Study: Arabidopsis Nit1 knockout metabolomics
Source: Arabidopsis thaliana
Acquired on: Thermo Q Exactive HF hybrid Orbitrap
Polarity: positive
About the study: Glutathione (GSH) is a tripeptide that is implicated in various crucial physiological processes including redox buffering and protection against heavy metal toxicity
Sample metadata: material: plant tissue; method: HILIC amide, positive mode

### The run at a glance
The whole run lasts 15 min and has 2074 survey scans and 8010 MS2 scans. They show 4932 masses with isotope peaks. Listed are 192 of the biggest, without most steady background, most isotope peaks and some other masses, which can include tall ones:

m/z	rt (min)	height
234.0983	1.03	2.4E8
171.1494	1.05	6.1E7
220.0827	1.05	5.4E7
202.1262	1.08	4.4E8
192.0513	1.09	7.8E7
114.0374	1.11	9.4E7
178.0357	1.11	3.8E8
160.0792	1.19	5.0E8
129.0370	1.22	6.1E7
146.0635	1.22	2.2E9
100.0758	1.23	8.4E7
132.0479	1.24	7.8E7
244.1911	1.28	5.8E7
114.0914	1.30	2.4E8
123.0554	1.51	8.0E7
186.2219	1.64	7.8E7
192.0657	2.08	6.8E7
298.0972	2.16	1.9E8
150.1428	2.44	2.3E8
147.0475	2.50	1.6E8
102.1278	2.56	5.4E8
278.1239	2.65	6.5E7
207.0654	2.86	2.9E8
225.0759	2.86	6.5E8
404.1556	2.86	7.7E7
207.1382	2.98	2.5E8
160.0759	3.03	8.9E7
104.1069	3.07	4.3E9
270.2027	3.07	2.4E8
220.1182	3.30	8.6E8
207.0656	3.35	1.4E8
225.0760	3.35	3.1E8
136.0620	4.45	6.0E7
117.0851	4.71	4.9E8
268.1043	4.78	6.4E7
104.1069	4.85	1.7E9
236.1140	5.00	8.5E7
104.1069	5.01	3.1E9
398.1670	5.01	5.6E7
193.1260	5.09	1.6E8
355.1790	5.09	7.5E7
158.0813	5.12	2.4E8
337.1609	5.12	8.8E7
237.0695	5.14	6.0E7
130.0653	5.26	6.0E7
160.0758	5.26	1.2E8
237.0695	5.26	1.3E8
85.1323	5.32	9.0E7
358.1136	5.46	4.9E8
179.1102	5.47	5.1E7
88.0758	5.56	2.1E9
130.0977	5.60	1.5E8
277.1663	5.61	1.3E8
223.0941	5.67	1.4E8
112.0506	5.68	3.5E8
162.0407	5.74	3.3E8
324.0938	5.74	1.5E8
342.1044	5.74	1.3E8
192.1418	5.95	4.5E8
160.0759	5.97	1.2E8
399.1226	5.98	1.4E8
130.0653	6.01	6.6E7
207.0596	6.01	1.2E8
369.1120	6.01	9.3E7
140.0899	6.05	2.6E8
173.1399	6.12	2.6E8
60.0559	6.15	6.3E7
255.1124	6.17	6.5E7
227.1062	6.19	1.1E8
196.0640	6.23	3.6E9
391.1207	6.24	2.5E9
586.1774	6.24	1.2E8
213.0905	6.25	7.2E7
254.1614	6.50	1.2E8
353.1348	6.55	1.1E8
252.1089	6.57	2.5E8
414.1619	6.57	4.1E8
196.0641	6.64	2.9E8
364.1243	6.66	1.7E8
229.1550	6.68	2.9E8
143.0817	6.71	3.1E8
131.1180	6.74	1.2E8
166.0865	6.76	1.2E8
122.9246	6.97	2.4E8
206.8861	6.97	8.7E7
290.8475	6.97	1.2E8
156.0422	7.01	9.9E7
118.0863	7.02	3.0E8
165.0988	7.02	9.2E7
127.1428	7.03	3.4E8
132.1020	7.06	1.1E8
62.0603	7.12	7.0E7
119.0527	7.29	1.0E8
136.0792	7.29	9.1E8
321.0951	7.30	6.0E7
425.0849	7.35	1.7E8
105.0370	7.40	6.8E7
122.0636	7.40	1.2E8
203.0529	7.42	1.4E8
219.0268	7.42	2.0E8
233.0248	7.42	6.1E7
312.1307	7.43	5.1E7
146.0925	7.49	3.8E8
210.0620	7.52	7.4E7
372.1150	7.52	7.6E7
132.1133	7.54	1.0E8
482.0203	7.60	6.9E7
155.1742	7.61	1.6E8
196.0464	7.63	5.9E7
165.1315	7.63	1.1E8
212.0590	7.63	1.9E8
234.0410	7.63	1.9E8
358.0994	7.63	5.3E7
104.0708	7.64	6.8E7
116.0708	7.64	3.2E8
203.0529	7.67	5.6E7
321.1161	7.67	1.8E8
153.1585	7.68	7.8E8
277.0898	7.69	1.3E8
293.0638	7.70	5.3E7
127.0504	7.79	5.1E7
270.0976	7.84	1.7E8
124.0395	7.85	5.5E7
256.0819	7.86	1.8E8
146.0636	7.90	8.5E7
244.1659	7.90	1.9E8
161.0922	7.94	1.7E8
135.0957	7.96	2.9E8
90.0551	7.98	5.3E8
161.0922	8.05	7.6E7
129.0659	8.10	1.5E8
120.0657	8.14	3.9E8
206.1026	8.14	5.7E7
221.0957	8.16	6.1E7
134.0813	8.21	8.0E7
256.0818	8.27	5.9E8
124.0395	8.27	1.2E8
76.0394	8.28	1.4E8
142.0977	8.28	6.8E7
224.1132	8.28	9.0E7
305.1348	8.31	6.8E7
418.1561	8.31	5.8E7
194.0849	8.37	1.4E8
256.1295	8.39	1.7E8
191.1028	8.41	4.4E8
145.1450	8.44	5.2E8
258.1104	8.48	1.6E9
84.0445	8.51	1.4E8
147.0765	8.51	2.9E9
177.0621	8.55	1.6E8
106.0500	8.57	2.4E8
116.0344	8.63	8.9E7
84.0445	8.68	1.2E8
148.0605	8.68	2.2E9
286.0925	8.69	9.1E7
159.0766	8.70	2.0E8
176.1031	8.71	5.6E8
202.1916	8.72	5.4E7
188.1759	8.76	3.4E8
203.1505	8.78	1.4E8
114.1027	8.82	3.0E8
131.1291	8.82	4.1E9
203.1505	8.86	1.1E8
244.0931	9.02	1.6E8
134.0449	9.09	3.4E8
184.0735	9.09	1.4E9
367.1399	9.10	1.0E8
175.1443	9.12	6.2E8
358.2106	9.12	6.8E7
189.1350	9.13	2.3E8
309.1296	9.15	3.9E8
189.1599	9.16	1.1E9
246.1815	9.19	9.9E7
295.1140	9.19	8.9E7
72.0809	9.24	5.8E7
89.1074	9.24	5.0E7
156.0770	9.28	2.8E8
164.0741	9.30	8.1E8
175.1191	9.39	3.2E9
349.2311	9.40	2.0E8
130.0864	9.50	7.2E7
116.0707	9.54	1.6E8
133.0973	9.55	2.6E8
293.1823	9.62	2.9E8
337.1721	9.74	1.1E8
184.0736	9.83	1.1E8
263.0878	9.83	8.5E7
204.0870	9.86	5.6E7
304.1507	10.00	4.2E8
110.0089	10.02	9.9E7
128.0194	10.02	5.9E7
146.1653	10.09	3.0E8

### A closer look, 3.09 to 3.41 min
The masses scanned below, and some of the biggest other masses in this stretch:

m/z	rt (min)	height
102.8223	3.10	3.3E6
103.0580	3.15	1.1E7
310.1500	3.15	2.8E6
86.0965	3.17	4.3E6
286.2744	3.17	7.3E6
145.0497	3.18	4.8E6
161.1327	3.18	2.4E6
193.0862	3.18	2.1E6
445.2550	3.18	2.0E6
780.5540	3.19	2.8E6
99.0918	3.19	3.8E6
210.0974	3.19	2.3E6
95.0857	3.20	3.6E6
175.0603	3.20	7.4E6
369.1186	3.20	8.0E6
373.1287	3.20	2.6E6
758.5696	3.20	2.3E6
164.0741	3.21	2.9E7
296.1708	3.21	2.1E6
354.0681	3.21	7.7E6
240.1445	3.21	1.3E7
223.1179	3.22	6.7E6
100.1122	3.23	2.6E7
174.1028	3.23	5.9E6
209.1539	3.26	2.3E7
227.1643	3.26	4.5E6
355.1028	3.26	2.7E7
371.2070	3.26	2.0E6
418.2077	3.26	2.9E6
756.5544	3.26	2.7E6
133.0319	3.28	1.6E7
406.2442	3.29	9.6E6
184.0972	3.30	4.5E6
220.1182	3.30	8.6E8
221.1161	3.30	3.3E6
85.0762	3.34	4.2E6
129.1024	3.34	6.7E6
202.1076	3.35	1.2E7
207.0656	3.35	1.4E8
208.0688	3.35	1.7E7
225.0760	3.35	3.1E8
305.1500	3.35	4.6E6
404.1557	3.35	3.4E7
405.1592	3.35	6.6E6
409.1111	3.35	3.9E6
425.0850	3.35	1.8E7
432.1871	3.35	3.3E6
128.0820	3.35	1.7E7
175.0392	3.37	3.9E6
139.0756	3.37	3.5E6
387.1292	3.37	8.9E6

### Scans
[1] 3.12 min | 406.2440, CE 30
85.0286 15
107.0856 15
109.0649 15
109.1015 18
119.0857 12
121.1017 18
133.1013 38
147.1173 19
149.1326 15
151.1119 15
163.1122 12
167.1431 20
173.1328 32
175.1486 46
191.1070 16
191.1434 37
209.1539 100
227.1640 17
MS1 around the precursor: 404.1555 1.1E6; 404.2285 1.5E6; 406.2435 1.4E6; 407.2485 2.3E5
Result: C19H36NO8+; most likely C19H32O8 as [M+NH4]+. No structure assigned.
Peak formulas, by exact mass:
- 85.0286: C4H5O2+
- 107.0856: C8H11+
- 109.0649: C7H9O+
- 109.1015: C8H13+
- 119.0857: C9H11+
- 121.1017: C9H13+
- 133.1013: C10H13+
- 147.1173: C11H15+
- 149.1326: C11H17+
- 151.1119: C10H15O+
- 163.1122: C11H15O+
- 167.1431: C11H19O+
- 173.1328: C13H17+
- 175.1486: C13H19+
- 191.1070: C12H15O2+
- 191.1434: C13H19O+
- 209.1539: C13H21O2+ loss of C6H15NO6
- 227.1640: C13H23O3+ loss of C6H13NO5

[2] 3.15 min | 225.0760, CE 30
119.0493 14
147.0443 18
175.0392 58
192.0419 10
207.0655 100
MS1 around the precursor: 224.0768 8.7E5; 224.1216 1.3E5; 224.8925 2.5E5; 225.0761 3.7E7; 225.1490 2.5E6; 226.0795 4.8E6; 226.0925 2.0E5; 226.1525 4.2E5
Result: [M+H]+ of Sinapic acid (C11H12O5); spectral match. COc1cc(C=CC(=O)O)cc(OC)c1O Stereochemistry is not determined.
Peak formulas, by exact mass:
- 119.0493: C8H7O+ loss of C3H6O4
- 147.0443: C9H7O2+ coumaroyl acylium
- 175.0392: C10H7O3+
- 192.0419: C10H8O4+•
- 207.0655: C11H11O4+ loss of H2O

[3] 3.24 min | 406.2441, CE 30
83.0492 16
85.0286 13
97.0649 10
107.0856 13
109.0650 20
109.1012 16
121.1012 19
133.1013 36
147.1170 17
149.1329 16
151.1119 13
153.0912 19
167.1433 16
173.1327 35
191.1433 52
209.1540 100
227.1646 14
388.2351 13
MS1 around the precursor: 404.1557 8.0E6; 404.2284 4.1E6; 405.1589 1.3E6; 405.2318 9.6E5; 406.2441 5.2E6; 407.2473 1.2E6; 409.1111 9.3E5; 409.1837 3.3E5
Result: C19H36NO8+; most likely C19H32O8 as [M+NH4]+. No structure assigned.
Peak formulas, by exact mass:
- 83.0492: C5H7O+
- 85.0286: C4H5O2+
- 97.0649: C6H9O+
- 107.0856: C8H11+
- 109.0650: C7H9O+
- 109.1012: C8H13+
- 121.1012: C9H13+
- 133.1013: C10H13+
- 147.1170: C11H15+
- 149.1329: C11H17+
- 151.1119: C10H15O+
- 153.0912: C9H13O2+
- 167.1433: C11H19O+
- 173.1327: C13H17+
- 191.1433: C13H19O+
- 209.1540: C13H21O2+ loss of C6H15NO6
- 227.1646: C13H23O3+ loss of C6H13NO5

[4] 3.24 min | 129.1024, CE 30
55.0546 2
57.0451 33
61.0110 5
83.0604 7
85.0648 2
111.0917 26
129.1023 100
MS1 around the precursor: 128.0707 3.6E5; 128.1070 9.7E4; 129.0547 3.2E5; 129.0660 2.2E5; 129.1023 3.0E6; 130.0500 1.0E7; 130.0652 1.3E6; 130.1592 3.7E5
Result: Composition C6H13N2O+; not identified further.
Peak formulas, by exact mass:
- 55.0546: C4H7+ loss of C2H6N2O
- 57.0451: C2H5N2+ loss of C4H8O
- 83.0604: C4H7N2+ loss of C2H6O
- 85.0648: C5H9O+ loss of CH4N2
- 111.0917: C6H11N2+ loss of H2O
- 129.1023: precursor

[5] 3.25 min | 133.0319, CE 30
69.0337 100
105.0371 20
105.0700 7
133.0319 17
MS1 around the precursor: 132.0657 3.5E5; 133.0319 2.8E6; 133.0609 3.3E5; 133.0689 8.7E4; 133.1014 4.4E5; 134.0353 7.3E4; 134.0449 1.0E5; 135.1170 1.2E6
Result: Ion formula probably C5H9O2S+.
Candidates for C5H8O2S [M+H]+, with the chance of each:
- methylsulfanyl 2-methylprop-2-enoate, C=C(C)C(=O)OSC (37%)
- none of these (63%)
Peak formulas, by exact mass:
- 69.0337: C4H5O+ loss of CH4OS
- 105.0371: C4H9OS+ loss of CO
- 133.0319: precursor

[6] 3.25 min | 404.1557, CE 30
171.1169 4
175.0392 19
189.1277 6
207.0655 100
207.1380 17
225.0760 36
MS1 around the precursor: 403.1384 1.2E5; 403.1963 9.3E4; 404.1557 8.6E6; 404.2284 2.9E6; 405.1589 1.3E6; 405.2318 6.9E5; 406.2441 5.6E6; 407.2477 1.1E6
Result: [M+NH4]+ of C17H22O10; a weak lead is Sinapic acid O-glucoside, COc1cc(C=CC(=O)O)cc(OC)c1OC1OC(CO)C(O)C(O)C1O or something close to it.
Candidates for C17H22O10 [M+NH4]+, with the chance of each:
- Sinapic acid O-glucoside, COc1cc(C=CC(=O)O)cc(OC)c1OC1OC(CO)C(O)C(O)C1O (38%)
- Sinapoylhexoside, COc1cc(C=CC(=O)OC2OC(CO)C(O)C(O)C2O)cc(OC)c1O (38%)
- none of these (24%)
Peak formulas, by exact mass:
- 171.1169: C13H15+
- 175.0392: C10H7O3+
- 189.1277: C13H17O+
- 207.0655: C11H11O4+ loss of C6H15NO6
- 207.1380: C13H19O2+ loss of C4H7NO8
- 225.0760: C11H13O5+ loss of C6H13NO5

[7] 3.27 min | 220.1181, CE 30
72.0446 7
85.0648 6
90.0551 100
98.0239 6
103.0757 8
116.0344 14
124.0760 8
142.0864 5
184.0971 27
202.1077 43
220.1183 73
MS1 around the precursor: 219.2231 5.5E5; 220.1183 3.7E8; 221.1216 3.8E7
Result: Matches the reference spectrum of pantothenic acid. Formula C9H17NO5, ion [M+H]+, structure CC(C)(CO)C(O)C(=O)NCCC(=O)O. Stereochemistry is not determined.
Peak formulas, by exact mass:
- 72.0446: C3H6NO+ loss of C6H12O4
- 85.0648: C5H9O+ loss of C4H9NO4
- 90.0551: C3H8NO2+ loss of C6H10O3
- 98.0239: C4H4NO2+
- 103.0757: C5H11O2+ (*C(O)C(C)(C)CO)
- 116.0344: C4H6NO3+ (*C(=O)NCCC(=O)O)
- 124.0760: C7H10NO+
- 142.0864: C7H12NO2+ loss of C2H6O3
- 184.0971: C9H14NO3+ loss of 2 H2O
- 202.1077: C9H16NO4+ loss of H2O
- 220.1183: precursor

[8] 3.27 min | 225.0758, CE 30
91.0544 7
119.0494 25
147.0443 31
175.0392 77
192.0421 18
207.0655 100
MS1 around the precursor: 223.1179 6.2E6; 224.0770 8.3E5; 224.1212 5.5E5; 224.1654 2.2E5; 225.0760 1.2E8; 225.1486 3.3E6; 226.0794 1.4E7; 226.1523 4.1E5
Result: [M+H]+, C11H12O5, C(=Cc1cc(OC)c(O)c(OC)c1)C(=O)O, Sinapic acid [level 2].
Peak formulas, by exact mass:
- 91.0544: C7H7+ benzyl/tropylium
- 119.0494: C8H7O+ loss of C3H6O4
- 147.0443: C9H7O2+ coumaroyl acylium
- 175.0392: C10H7O3+
- 192.0421: C10H8O4+•
- 207.0655: C11H11O4+ loss of H2O

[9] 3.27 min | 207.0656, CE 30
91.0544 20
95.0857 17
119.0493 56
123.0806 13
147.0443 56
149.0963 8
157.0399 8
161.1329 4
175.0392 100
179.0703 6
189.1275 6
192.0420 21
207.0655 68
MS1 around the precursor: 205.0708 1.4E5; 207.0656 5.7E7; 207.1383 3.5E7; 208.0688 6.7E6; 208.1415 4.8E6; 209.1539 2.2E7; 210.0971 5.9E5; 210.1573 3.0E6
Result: Comes out with scan 2, and the two masses fit one molecule, C11H12O5, as [M+H]+ there and [M+H-H2O]+ here. That would make the ion C11H11O4+.
Peak formulas, by exact mass:
- 91.0544: C7H7+ loss of C4H4O4
- 119.0493: C8H7O+ loss of C3H4O3
- 123.0806: C8H11O+ loss of C3O3
- 147.0443: C9H7O2+ loss of C2H4O2
- 175.0392: C10H7O3+ loss of CH4O
- 179.0703: C10H11O3+ loss of CO
- 192.0420: C10H8O4+•
- 207.0655: precursor

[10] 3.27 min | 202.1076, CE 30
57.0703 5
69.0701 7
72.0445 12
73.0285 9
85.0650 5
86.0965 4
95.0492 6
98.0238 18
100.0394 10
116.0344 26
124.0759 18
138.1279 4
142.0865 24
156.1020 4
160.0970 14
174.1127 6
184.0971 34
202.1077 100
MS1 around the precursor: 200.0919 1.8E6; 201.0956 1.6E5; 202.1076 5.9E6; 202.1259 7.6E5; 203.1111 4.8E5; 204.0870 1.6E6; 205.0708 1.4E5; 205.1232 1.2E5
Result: Composition C9H16NO4+; not identified further.
Peak formulas, by exact mass:
- 57.0703: C4H9+ loss of C5H7NO4
- 69.0701: C5H9+ loss of C4H7NO4
- 72.0445: C3H6NO+ loss of C6H10O3
- 73.0285: C3H5O2+ loss of C6H11NO2
- 85.0650: C5H9O+ loss of C4H7NO3
- 86.0965: C5H12N+ loss of C4H4O4
- 95.0492: C6H7O+ loss of C3H9NO3
- 98.0238: C4H4NO2+ loss of C5H12O2
- 100.0394: C4H6NO2+ loss of C5H10O2
- 116.0344: C4H6NO3+ loss of C5H10O
- 124.0759: C7H10NO+ loss of C2H6O3
- 142.0865: C7H12NO2+ loss of C2H4O2
- 156.1020: C8H14NO2+ loss of CH2O2
- 160.0970: C7H14NO3+ loss of C2H2O
- 174.1127: C8H16NO3+ loss of CO
- 184.0971: C9H14NO3+ loss of H2O
- 202.1077: precursor

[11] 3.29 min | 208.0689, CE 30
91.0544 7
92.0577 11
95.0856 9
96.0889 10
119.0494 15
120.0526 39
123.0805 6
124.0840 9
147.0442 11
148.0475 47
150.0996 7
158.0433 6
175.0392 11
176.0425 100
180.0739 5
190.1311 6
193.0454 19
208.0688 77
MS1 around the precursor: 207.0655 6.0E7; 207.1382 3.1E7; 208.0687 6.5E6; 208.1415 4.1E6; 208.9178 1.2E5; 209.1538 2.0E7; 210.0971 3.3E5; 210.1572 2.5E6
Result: Composition C11H11O4+; not identified further. What was isolated is the M+1 isotope of that ion.

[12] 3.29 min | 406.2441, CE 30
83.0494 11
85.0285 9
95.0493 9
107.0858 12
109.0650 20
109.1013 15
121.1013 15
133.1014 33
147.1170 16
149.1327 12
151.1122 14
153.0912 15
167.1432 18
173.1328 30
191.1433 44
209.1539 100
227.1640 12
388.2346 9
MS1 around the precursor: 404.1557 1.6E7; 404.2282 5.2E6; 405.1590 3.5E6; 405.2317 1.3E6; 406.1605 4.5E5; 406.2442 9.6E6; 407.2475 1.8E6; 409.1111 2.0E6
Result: C19H36NO8+; most likely C19H32O8 as [M+NH4]+. No structure assigned.
Peak formulas, by exact mass:
- 83.0494: C5H7O+
- 85.0285: C4H5O2+
- 95.0493: C6H7O+
- 107.0858: C8H11+
- 109.0650: C7H9O+
- 109.1013: C8H13+
- 121.1013: C9H13+
- 133.1014: C10H13+
- 147.1170: C11H15+
- 149.1327: C11H17+
- 151.1122: C10H15O+
- 153.0912: C9H13O2+
- 167.1432: C11H19O+
- 173.1328: C13H17+
- 191.1433: C13H19O+
- 209.1539: C13H21O2+ loss of C6H15NO6
- 227.1640: C13H23O3+ loss of C6H13NO5
- 388.2346: C19H34NO7+ loss of H2O

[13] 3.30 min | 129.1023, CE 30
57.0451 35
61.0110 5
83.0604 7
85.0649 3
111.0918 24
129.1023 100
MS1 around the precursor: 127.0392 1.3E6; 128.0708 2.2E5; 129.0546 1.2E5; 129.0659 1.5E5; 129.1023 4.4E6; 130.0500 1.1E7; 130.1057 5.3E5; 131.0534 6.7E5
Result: Composition C6H13N2O+; not identified further.
Peak formulas, by exact mass:
- 57.0451: C2H5N2+ loss of C4H8O
- 83.0604: C4H7N2+ loss of C2H6O
- 85.0649: C5H9O+ loss of CH4N2
- 111.0918: C6H11N2+ loss of H2O
- 129.1023: precursor

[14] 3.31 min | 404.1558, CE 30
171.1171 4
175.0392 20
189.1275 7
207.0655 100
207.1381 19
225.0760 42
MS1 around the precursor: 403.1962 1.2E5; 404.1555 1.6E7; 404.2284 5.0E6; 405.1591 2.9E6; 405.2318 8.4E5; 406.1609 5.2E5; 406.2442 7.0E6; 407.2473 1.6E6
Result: [M+NH4]+ of C17H22O10; a weak lead is Sinapic acid O-glucoside, COc1cc(C=CC(=O)O)cc(OC)c1OC1OC(CO)C(O)C(O)C1O or something close to it.
Candidates for C17H22O10 [M+NH4]+, with the chance of each:
- Sinapic acid O-glucoside, COc1cc(C=CC(=O)O)cc(OC)c1OC1OC(CO)C(O)C(O)C1O (38%)
- Sinapoylhexoside, COc1cc(C=CC(=O)OC2OC(CO)C(O)C(O)C2O)cc(OC)c1O (38%)
- none of these (24%)
Peak formulas, by exact mass:
- 171.1171: C13H15+
- 175.0392: C10H7O3+
- 189.1275: C13H17O+
- 207.0655: C11H11O4+ loss of C6H15NO6
- 207.1381: C13H19O2+ loss of C4H7NO8
- 225.0760: C11H13O5+ loss of C6H13NO5

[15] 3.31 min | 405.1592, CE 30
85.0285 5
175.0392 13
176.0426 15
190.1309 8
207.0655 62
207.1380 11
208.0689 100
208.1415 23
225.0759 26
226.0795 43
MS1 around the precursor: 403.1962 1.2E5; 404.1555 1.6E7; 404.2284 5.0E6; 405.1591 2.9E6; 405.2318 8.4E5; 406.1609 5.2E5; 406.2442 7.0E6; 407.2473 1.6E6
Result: Composition C17H26NO10+; not identified further. What was isolated is the M+1 isotope of that ion.

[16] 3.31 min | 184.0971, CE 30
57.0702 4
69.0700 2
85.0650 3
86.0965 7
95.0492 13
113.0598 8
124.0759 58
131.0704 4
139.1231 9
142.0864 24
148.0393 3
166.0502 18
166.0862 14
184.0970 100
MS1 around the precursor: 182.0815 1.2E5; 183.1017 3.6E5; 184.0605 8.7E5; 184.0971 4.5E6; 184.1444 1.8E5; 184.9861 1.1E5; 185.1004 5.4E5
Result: Appears at about the same time as scan 7, and the two masses fit one molecule, C9H17NO5, as [M+H]+ there and [M+H-2H2O]+ here. That would make the ion C9H14NO3+.
Peak formulas, by exact mass:
- 57.0702: C4H9+ loss of C5H5NO3
- 69.0700: C5H9+ loss of C4H5NO3
- 85.0650: C5H9O+ loss of C4H5NO2
- 86.0965: C5H12N+ loss of C4H2O3
- 95.0492: C6H7O+ loss of C3H7NO2
- 113.0598: C6H9O2+ loss of C3H5NO
- 124.0759: C7H10NO+ loss of C2H4O2
- 131.0704: C6H11O3+ loss of C3H3N
- 142.0864: C7H12NO2+ loss of C2H2O
- 166.0862: C9H12NO2+ loss of H2O
- 184.0970: precursor

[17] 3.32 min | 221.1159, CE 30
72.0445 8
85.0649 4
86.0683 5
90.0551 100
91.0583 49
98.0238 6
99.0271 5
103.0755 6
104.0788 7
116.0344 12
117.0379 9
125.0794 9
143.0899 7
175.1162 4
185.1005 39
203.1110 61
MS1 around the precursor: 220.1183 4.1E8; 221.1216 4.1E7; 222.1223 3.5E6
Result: By mass alone: 103.0755 C5H11O2+, 72.0445 C3H6NO+. The spectrum may be mixed.

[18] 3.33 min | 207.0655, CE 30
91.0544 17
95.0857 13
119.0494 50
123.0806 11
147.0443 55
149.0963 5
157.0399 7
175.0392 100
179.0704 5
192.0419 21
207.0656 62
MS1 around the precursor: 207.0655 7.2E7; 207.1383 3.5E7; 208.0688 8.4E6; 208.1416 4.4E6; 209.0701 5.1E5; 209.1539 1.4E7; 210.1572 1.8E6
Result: Comes out with scan 2, and the two masses fit one molecule, C11H12O5, as [M+H]+ there and [M+H-H2O]+ here. That would make the ion C11H11O4+.
Peak formulas, by exact mass:
- 91.0544: C7H7+ loss of C4H4O4
- 119.0494: C8H7O+ loss of C3H4O3
- 123.0806: C8H11O+ loss of C3O3
- 147.0443: C9H7O2+ loss of C2H4O2
- 175.0392: C10H7O3+ loss of CH4O
- 179.0704: C10H11O3+ loss of CO
- 192.0419: C10H8O4+•
- 207.0656: precursor

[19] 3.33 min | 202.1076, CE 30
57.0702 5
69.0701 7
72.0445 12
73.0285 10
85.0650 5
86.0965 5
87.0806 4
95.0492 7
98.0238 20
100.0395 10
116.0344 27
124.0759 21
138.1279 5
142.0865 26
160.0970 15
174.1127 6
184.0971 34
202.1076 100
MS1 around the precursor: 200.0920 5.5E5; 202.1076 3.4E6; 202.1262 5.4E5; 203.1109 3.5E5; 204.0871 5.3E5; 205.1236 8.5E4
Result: Composition C9H16NO4+; not identified further.
Peak formulas, by exact mass:
- 57.0702: C4H9+ loss of C5H7NO4
- 69.0701: C5H9+ loss of C4H7NO4
- 72.0445: C3H6NO+ loss of C6H10O3
- 73.0285: C3H5O2+ loss of C6H11NO2
- 85.0650: C5H9O+ loss of C4H7NO3
- 86.0965: C5H12N+ loss of C4H4O4
- 87.0806: C5H11O+ loss of C4H5NO3
- 95.0492: C6H7O+ loss of C3H9NO3
- 98.0238: C4H4NO2+ loss of C5H12O2
- 100.0395: C4H6NO2+ loss of C5H10O2
- 116.0344: C4H6NO3+ loss of C5H10O
- 124.0759: C7H10NO+ loss of C2H6O3
- 142.0865: C7H12NO2+ loss of C2H4O2
- 160.0970: C7H14NO3+ loss of C2H2O
- 174.1127: C8H16NO3+ loss of CO
- 184.0971: C9H14NO3+ loss of H2O
- 202.1076: precursor

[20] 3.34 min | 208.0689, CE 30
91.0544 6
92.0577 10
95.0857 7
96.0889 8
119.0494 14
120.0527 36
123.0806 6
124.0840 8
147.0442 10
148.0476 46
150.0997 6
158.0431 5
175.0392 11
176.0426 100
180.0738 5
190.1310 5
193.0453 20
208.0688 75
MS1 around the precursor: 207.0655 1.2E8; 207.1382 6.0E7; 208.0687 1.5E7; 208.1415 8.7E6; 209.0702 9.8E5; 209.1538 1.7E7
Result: Composition C11H11O4+; not identified further. What was isolated is the M+1 isotope of that ion.

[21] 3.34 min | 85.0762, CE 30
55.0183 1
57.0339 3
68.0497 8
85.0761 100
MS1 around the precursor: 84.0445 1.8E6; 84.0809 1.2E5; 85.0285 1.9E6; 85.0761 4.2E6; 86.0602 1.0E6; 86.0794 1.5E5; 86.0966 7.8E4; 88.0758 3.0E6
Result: C4H9N2+; most likely C4H8N2 as [M+H]+. No structure assigned.
Peak formulas, by exact mass:
- 68.0497: C4H6N+ loss of NH3
- 85.0761: precursor

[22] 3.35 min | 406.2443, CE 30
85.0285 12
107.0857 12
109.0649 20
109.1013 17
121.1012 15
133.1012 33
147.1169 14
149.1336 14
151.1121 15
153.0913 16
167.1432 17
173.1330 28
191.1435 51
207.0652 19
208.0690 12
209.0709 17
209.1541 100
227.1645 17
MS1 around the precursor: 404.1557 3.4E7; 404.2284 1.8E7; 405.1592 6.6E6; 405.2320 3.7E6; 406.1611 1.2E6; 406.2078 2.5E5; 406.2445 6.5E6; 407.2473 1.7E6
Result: C19H36NO8+; most likely C19H32O8 as [M+NH4]+. No structure assigned. Class: Prenol lipids.
Peak formulas, by exact mass:
- 85.0285: C4H5O2+
- 107.0857: C8H11+
- 109.0649: C7H9O+
- 109.1013: C8H13+
- 121.1012: C9H13+
- 133.1012: C10H13+
- 147.1169: C11H15+
- 149.1336: C11H17+
- 151.1121: C10H15O+
- 153.0913: C9H13O2+
- 167.1432: C11H19O+
- 173.1330: C13H17+
- 191.1435: C13H19O+
- 207.0652: C11H11O4+
- 209.1541: C13H21O2+ loss of C6H15NO6
- 227.1645: C13H23O3+ loss of C6H13NO5

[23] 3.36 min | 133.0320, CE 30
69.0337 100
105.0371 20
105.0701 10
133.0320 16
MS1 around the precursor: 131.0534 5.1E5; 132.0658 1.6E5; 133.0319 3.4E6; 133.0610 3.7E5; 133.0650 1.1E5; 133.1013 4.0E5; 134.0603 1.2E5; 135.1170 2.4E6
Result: Ion formula probably C5H9O2S+.
Candidates for C5H8O2S [M+H]+, with the chance of each:
- methylsulfanyl 2-methylprop-2-enoate, C=C(C)C(=O)OSC (37%)
- none of these (63%)
Peak formulas, by exact mass:
- 69.0337: C4H5O+ loss of CH4OS
- 105.0371: C4H9OS+ loss of CO
- 133.0320: precursor

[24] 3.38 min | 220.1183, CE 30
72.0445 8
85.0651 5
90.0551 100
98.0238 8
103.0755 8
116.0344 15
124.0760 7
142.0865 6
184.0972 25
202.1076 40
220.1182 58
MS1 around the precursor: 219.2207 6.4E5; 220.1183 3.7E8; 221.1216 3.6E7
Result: [M+H]+, C9H17NO5, CC(C)(CO)C(O)C(=O)NCCC(=O)O, pantothenic acid [level 2] Isomers are not excluded.
Peak formulas, by exact mass:
- 72.0445: C3H6NO+ loss of C6H12O4
- 85.0651: C5H9O+ loss of C4H9NO4
- 90.0551: C3H8NO2+ loss of C6H10O3
- 98.0238: C4H4NO2+
- 103.0755: C5H11O2+ (*C(O)C(C)(C)CO)
- 116.0344: C4H6NO3+ (*C(=O)NCCC(=O)O)
- 124.0760: C7H10NO+
- 142.0865: C7H12NO2+ loss of C2H6O3
- 184.0972: C9H14NO3+ loss of 2 H2O
- 202.1076: C9H16NO4+ loss of H2O
- 220.1182: precursor

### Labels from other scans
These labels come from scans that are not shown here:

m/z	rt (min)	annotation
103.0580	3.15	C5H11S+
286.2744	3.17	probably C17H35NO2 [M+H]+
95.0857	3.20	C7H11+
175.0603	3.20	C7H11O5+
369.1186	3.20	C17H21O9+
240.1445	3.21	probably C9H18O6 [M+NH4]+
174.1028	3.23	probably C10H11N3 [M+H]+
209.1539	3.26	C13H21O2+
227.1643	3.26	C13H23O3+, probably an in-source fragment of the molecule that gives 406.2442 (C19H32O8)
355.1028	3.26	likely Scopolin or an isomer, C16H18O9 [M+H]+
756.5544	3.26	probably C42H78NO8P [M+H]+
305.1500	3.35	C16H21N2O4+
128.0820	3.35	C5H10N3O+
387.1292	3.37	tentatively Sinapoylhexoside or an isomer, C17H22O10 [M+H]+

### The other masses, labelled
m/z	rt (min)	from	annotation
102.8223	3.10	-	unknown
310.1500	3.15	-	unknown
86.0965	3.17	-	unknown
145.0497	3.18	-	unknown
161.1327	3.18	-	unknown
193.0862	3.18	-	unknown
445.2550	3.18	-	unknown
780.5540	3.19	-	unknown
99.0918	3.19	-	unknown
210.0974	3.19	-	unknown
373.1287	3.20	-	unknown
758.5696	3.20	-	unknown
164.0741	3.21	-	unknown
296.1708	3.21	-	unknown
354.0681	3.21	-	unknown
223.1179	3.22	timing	probably [M+H]+ of the molecule that gives 240.1445 (C9H18O6)
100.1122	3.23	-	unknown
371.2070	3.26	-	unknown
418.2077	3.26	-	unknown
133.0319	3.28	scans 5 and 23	tentatively C5H9O2S+
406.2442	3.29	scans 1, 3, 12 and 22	probably C19H32O8 [M+NH4]+
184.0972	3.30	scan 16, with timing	probably [M+H-2H2O]+ of the molecule that gives 220.1182 (putatively pantothenic acid)
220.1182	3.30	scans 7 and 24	putatively pantothenic acid, C9H17NO5 [M+H]+
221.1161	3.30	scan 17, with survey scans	probably an isotope peak of 220.1182
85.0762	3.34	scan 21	probably C4H8N2 [M+H]+
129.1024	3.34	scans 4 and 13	C6H13N2O+
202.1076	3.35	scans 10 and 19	C9H16NO4+
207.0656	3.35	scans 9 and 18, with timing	probably [M+H-H2O]+ of the molecule that gives 225.0760 (putatively Sinapic acid)
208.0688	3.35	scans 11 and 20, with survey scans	probably an isotope peak of 207.0656
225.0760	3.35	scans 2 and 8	putatively Sinapic acid, C11H12O5 [M+H]+
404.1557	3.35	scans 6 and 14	tentatively Sinapic acid O-glucoside or an isomer, C17H22O10 [M+NH4]+
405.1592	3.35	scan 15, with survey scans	probably an isotope peak of 404.1557
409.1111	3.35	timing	probably [M+Na]+ of the molecule that gives 404.1557 (tentatively Sinapic acid O-glucoside or an isomer)
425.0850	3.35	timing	probably [M+K]+ of the molecule that gives 404.1557 (tentatively Sinapic acid O-glucoside or an isomer)
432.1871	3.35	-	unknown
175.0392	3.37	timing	probably an in-source fragment of the molecule that gives 225.0760 (putatively Sinapic acid)
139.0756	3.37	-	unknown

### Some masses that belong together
- At 3.21 min, 2 masses probably come from one molecule, C9H18O6: 240.1445 [M+NH4]+ and 223.1179 [M+H]+.
- At 3.29 min, 2 masses probably come from one molecule, C19H32O8: 406.2442 [M+NH4]+ and 227.1643 fragment.
- At 3.30 min, 2 masses probably come from one molecule, putatively pantothenic acid (C9H17NO5): 220.1182 [M+H]+ and 184.0972 [M+H-2H2O]+.
- At 3.35 min, 3 masses probably come from one molecule, putatively Sinapic acid (C11H12O5): 225.0760 [M+H]+, 207.0656 [M+H-H2O]+ and 175.0392 fragment.
- At 3.35 min, 3 masses probably come from one molecule, tentatively Sinapic acid O-glucoside or an isomer (C17H22O10): 404.1557 [M+NH4]+, 409.1111 [M+Na]+ and 425.0850 [M+K]+.